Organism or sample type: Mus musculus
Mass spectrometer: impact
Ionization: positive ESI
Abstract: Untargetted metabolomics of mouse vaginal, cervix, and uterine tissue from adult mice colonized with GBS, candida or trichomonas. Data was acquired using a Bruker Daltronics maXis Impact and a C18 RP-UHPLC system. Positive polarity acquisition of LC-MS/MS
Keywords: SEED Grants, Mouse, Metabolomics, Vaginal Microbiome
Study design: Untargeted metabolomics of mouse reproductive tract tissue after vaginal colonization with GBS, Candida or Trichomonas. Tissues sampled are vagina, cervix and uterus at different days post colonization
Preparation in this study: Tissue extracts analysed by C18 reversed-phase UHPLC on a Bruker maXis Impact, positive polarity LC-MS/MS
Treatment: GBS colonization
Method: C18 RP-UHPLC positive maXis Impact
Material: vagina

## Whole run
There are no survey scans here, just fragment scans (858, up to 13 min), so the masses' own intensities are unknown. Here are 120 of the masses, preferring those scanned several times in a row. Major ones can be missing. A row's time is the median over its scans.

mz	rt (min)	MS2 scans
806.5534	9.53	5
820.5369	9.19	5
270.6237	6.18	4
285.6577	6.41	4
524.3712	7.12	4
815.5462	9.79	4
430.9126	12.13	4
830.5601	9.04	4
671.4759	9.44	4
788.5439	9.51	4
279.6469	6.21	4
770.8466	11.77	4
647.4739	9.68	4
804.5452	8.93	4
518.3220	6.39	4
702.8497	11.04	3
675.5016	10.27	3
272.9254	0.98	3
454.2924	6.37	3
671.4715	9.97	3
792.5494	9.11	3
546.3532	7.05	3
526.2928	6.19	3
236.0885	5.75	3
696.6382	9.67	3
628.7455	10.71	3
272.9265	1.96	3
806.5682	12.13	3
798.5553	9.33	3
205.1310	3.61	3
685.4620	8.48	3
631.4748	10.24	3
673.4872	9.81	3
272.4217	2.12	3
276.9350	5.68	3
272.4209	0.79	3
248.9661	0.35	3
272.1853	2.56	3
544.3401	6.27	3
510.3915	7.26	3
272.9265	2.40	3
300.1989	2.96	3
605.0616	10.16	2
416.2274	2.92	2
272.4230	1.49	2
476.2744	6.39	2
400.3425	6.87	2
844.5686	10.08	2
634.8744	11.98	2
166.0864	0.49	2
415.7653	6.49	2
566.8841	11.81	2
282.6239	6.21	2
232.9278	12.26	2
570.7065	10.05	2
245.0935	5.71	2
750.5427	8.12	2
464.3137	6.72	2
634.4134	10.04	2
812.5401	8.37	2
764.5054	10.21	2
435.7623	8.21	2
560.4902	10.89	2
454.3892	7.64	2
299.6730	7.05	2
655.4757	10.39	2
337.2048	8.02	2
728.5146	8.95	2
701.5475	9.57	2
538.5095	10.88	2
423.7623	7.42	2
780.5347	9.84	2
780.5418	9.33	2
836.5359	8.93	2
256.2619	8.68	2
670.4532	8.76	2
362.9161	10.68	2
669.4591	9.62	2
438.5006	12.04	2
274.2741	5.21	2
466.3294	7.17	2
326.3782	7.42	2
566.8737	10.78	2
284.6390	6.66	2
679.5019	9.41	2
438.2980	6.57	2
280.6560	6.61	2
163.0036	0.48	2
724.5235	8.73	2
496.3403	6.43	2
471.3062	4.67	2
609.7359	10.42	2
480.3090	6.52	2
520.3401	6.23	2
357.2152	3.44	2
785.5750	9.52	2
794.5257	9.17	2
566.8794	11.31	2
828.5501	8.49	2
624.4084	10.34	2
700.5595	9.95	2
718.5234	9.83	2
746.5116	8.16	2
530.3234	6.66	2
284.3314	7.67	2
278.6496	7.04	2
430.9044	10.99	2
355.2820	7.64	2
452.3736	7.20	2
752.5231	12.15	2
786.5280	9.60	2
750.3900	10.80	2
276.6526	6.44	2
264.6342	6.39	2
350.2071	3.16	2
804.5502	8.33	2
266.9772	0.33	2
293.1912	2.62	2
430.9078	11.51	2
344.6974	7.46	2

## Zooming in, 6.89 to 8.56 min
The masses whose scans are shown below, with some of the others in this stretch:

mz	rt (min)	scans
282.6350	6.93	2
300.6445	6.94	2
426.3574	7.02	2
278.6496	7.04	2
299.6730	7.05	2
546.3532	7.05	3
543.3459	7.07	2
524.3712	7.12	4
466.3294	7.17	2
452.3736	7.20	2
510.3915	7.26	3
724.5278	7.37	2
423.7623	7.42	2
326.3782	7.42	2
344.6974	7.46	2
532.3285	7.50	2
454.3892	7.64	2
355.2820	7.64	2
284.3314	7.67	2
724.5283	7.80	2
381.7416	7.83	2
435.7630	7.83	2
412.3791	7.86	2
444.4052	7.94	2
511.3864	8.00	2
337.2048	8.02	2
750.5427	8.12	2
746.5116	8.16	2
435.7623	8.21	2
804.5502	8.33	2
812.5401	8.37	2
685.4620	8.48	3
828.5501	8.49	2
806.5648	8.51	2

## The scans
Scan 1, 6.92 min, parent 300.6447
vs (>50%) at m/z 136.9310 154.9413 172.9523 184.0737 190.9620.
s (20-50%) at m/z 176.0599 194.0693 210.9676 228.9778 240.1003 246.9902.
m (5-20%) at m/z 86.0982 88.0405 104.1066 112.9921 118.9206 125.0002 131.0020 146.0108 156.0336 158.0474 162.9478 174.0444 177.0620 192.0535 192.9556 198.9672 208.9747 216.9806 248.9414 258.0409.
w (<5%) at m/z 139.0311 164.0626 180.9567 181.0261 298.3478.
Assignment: Reads as inorganic or metal-containing ion.

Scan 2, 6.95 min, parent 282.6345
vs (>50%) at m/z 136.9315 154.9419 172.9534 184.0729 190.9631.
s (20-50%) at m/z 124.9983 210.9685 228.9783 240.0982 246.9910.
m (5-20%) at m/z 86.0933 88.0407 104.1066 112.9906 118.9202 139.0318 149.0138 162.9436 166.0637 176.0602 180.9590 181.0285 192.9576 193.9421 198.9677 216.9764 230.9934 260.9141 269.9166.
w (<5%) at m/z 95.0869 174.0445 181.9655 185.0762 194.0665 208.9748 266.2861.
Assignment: Reads as inorganic or metal-containing ion.

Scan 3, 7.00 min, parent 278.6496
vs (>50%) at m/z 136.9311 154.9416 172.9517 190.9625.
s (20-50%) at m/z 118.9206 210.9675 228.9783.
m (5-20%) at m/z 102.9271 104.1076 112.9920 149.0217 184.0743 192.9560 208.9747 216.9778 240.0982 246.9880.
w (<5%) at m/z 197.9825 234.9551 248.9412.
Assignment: Reads as inorganic or metal-containing ion.

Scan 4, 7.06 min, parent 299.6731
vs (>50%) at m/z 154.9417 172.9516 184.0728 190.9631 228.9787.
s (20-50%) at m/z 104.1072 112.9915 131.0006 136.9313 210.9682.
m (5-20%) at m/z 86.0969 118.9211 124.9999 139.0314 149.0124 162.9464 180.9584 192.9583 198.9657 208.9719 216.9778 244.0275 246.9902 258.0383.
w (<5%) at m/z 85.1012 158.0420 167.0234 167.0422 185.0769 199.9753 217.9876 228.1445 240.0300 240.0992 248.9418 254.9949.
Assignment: Unknown.

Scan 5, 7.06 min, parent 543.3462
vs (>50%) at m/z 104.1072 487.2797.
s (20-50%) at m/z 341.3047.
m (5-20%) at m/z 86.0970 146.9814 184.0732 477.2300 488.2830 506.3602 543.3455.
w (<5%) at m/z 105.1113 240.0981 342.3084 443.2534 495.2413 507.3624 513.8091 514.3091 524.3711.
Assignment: Unknown.

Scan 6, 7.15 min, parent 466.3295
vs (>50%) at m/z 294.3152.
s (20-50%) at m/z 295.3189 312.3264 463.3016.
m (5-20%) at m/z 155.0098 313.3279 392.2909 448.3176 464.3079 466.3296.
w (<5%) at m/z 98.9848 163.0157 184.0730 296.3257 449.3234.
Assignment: Likely the lipid LPE O-18:1 (C23H48NO6P, [M+H]+). This scan alone may not settle the call.
Fragment ions: 466.3296 C23H49NO6P+ (precursor); 312.3264 C20H42NO+; 294.3152 C20H40N+; 184.0730 C5H15NO4P+; 155.0098 C3H8O5P+

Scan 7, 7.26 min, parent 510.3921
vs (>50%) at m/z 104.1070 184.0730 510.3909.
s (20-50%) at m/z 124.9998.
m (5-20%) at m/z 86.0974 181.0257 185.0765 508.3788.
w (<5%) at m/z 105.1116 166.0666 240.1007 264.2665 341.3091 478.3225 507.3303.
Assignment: Likely the lipid LPC O-18:0 (C26H56NO6P, [M+H]+).
Fragment ions: 510.3909 C26H57NO6P+ (precursor); 240.1007 C8H19NO5P+; 184.0730 C5H15NO4P+; 181.0257 C5H10O5P+; 124.9998 C2H6O4P+; 104.1070 C5H14NO+; 86.0974 C5H12N+

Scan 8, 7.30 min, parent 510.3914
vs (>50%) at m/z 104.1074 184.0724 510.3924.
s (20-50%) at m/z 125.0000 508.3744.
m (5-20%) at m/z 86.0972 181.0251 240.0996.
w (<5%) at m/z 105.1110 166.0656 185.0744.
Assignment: Likely formula C26H56NO6P ([M+H]+, ion C26H57NO6P+). Class: Glycerophospholipids.
Fragment ions: 510.3924 C26H57NO6P+ (precursor); 240.0996 C8H19NO5P+; 125.0000 C2H6O4P+; 104.1074 C5H14NO+; 86.0972 C5H12N+

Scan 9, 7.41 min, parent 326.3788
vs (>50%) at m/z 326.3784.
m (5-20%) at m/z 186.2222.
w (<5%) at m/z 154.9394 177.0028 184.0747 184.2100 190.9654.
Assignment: Tentative composition C22H48N+. Class: Organonitrogen compounds.
Fragment ions: 326.3784 C22H48N+ (precursor); 186.2222 C12H28N+

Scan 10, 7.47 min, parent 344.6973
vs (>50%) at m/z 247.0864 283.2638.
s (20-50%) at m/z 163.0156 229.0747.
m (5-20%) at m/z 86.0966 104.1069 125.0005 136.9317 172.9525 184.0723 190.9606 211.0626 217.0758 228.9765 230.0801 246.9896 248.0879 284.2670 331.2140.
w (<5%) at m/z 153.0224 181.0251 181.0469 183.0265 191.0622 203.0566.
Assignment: Unassigned.

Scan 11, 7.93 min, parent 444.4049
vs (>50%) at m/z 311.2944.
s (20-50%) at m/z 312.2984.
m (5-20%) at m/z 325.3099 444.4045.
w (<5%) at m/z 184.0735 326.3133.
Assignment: Tentative composition C26H54NO4+.
Fragment ions: 444.4045 C26H54NO4+ (precursor); 325.3099 C21H41O2+; 311.2944 C20H39O2+
Chance of each structure for C26H54NO4 [M]+: CCCCCCCCCCCCCCCCCC(=O)OCC[N+](C)(C)CCOCCO (in silico): 0.11; none of these: 0.89

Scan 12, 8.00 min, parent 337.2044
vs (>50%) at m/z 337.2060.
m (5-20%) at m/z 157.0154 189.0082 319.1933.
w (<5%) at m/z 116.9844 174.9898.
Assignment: Tentative composition C19H30ClN2O+.
Fragment ions: 337.2060 C19H30ClN2O+ (precursor); 319.1933 C19H28ClN2+ (loss of H2O); 116.9844 C3H2ClN2O+
Chance of each structure for C19H29ClN2O [M+H]+: CN1CCN(CC(c2cccc(Cl)c2)C2(O)CCCCC2)CC1: 0.43; none of these: 0.57

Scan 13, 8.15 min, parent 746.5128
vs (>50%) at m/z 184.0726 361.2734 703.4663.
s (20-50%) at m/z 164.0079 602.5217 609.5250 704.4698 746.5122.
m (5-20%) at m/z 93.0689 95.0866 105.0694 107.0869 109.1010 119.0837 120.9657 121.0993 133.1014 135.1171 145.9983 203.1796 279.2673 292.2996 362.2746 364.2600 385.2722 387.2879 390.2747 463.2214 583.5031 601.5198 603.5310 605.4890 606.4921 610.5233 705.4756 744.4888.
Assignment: Tentative composition C41H74NNaO7P+.
Fragment ions: 746.5122 C41H74NNaO7P+ (precursor); 703.4663 C39H69NaO7P+ (loss of C2H5N); 603.5310 C37H72NaO4+; 601.5198 C39H69O4+; 463.2214 C23H37NaO6P+; 390.2747 C18H42NNaO4P+; 387.2879 C23H40NaO3+; 361.2734 C23H37O3+; 292.2996 C20H38N+; 203.1796 C15H23+; 164.0079 C2H8NNaO4P+; 145.9983 C2H6NNaO3P+; 135.1171 C10H15+; 133.1014 C10H13+; 109.1010 C8H13+; 105.0694 C8H9+; 95.0866 C7H11+

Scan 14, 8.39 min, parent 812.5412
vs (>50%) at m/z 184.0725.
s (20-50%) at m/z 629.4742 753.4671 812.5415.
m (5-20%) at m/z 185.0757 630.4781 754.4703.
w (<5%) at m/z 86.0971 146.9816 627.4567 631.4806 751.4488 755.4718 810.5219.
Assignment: Tentative composition C42H80NNaO10P+. Class: Glycerophospholipids.
Fragment ions: 812.5415 C42H80NNaO10P+ (precursor); 753.4671 C39H71NaO10P+ (loss of C3H9N); 146.9816 C2H5NaO4P+

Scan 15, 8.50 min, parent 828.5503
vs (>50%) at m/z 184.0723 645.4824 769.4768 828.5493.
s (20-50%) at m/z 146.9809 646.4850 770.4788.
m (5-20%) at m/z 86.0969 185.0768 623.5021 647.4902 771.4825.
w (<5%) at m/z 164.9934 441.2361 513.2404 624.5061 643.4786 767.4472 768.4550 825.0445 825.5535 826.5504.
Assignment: Tentative composition C46H80NNaO8P+. Class: Glycerophospholipids.
Fragment ions: 828.5493 C46H80NNaO8P+ (precursor); 769.4768 C43H71NaO8P+ (loss of C3H9N); 146.9809 C2H5NaO4P+; 86.0969 C5H12N+

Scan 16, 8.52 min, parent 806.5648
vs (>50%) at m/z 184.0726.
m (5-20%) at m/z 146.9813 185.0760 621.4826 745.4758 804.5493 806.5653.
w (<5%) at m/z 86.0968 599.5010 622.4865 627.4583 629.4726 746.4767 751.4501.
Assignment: Tentative composition C44H82NNaO8P+. This ion alone may not settle the call.
Fragment ions: 806.5653 C44H82NNaO8P+ (precursor); 146.9813 C2H5NaO4P+

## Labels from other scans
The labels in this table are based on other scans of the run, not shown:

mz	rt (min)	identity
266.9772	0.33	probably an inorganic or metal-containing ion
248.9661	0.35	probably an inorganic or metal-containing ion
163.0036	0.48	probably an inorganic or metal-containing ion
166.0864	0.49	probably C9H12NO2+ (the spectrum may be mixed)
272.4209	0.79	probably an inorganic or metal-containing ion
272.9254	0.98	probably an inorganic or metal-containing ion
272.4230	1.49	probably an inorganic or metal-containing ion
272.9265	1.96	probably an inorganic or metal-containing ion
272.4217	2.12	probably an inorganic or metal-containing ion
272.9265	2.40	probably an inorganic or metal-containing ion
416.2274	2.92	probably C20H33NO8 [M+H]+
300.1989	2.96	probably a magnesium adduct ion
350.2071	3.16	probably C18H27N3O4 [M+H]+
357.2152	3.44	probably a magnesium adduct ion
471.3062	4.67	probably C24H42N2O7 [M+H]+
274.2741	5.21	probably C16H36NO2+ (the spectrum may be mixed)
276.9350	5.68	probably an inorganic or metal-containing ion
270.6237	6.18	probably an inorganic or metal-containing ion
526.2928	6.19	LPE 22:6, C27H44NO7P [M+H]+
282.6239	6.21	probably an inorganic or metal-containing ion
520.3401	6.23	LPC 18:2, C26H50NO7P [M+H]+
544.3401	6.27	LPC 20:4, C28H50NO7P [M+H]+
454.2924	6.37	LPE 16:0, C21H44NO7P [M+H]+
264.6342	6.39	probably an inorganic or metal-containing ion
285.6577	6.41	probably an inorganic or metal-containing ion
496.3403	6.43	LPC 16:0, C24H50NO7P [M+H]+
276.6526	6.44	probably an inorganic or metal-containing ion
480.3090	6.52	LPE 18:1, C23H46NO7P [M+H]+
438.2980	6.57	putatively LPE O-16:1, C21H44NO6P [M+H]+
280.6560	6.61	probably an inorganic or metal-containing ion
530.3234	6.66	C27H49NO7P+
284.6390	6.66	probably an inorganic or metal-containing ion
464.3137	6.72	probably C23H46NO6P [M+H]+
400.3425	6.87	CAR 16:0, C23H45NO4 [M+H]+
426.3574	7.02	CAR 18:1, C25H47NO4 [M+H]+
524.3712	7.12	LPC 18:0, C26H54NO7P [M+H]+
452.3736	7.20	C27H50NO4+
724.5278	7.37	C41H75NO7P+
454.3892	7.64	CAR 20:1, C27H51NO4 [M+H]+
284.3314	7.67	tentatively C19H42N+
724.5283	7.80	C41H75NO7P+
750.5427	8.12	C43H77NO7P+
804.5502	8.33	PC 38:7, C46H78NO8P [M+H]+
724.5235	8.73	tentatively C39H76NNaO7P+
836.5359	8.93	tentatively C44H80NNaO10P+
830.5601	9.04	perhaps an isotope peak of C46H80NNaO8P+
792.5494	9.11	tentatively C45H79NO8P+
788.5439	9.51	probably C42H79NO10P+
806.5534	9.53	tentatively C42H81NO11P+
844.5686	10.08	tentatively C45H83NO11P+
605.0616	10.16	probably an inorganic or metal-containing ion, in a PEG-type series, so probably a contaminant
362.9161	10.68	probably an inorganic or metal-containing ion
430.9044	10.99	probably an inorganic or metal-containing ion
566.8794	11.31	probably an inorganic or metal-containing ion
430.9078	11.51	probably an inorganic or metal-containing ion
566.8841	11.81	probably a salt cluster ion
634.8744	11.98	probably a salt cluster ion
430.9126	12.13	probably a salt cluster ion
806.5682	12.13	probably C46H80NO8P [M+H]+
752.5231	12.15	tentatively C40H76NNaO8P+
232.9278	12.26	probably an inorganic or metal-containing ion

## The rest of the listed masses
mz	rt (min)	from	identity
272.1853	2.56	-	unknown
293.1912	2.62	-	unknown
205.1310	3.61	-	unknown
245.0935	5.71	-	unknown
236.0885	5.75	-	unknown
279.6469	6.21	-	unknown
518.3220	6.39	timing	probably [M+Na]+ of the molecule that gives 496.3403 (LPC 16:0)
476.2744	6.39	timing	probably [M+Na]+ of the molecule that gives 454.2924 (LPE 16:0)
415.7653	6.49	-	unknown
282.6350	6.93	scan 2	probably an inorganic or metal-containing ion
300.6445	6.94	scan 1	probably an inorganic or metal-containing ion
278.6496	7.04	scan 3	probably an inorganic or metal-containing ion
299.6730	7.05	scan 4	unknown
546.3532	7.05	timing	probably [M+Na]+ of the molecule that gives 524.3712 (LPC 18:0)
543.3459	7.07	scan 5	unknown
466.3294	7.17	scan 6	likely LPE O-18:1, C23H48NO6P [M+H]+
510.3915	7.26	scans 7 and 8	likely LPC O-18:0, C26H56NO6P [M+H]+
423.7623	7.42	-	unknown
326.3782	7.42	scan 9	tentatively C22H48N+
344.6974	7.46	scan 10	unknown
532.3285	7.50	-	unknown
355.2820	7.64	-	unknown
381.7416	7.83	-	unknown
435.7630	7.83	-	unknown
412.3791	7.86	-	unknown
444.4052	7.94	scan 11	tentatively C26H54NO4+
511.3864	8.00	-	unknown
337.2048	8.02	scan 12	tentatively C19H30ClN2O+
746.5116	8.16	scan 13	tentatively C41H74NNaO7P+
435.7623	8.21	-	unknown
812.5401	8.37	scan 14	tentatively C42H80NNaO10P+
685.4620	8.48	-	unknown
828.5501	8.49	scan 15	tentatively C46H80NNaO8P+
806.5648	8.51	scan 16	tentatively C44H82NNaO8P+
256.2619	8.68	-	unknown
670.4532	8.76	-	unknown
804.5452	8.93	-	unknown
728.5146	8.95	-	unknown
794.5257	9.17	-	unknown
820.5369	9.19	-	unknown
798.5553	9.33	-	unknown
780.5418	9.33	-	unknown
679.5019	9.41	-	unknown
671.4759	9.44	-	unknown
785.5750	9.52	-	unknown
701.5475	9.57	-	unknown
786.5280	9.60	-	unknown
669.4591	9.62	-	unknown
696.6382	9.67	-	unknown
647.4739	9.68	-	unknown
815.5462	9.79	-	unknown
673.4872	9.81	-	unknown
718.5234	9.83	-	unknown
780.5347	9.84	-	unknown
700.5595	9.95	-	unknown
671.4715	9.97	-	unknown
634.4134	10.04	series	likely an ethoxylated polymer, in a series with steps of C2H4O
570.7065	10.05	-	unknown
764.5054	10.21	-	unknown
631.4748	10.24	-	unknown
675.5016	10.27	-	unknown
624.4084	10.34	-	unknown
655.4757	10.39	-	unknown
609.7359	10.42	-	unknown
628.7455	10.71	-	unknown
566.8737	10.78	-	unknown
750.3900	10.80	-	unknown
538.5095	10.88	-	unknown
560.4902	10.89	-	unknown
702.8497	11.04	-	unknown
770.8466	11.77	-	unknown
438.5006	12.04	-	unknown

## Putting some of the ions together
- At 6.37 min, 2 masses probably come from one molecule, LPE 16:0 (C21H44NO7P): 454.2924 [M+H]+ and 476.2744 [M+Na]+.
- At 6.43 min, 2 masses probably come from one molecule, LPC 16:0 (C24H50NO7P): 496.3403 [M+H]+ and 518.3220 [M+Na]+.
- At 7.12 min, 2 masses probably come from one molecule, LPC 18:0 (C26H54NO7P): 524.3712 [M+H]+ and 546.3532 [M+Na]+.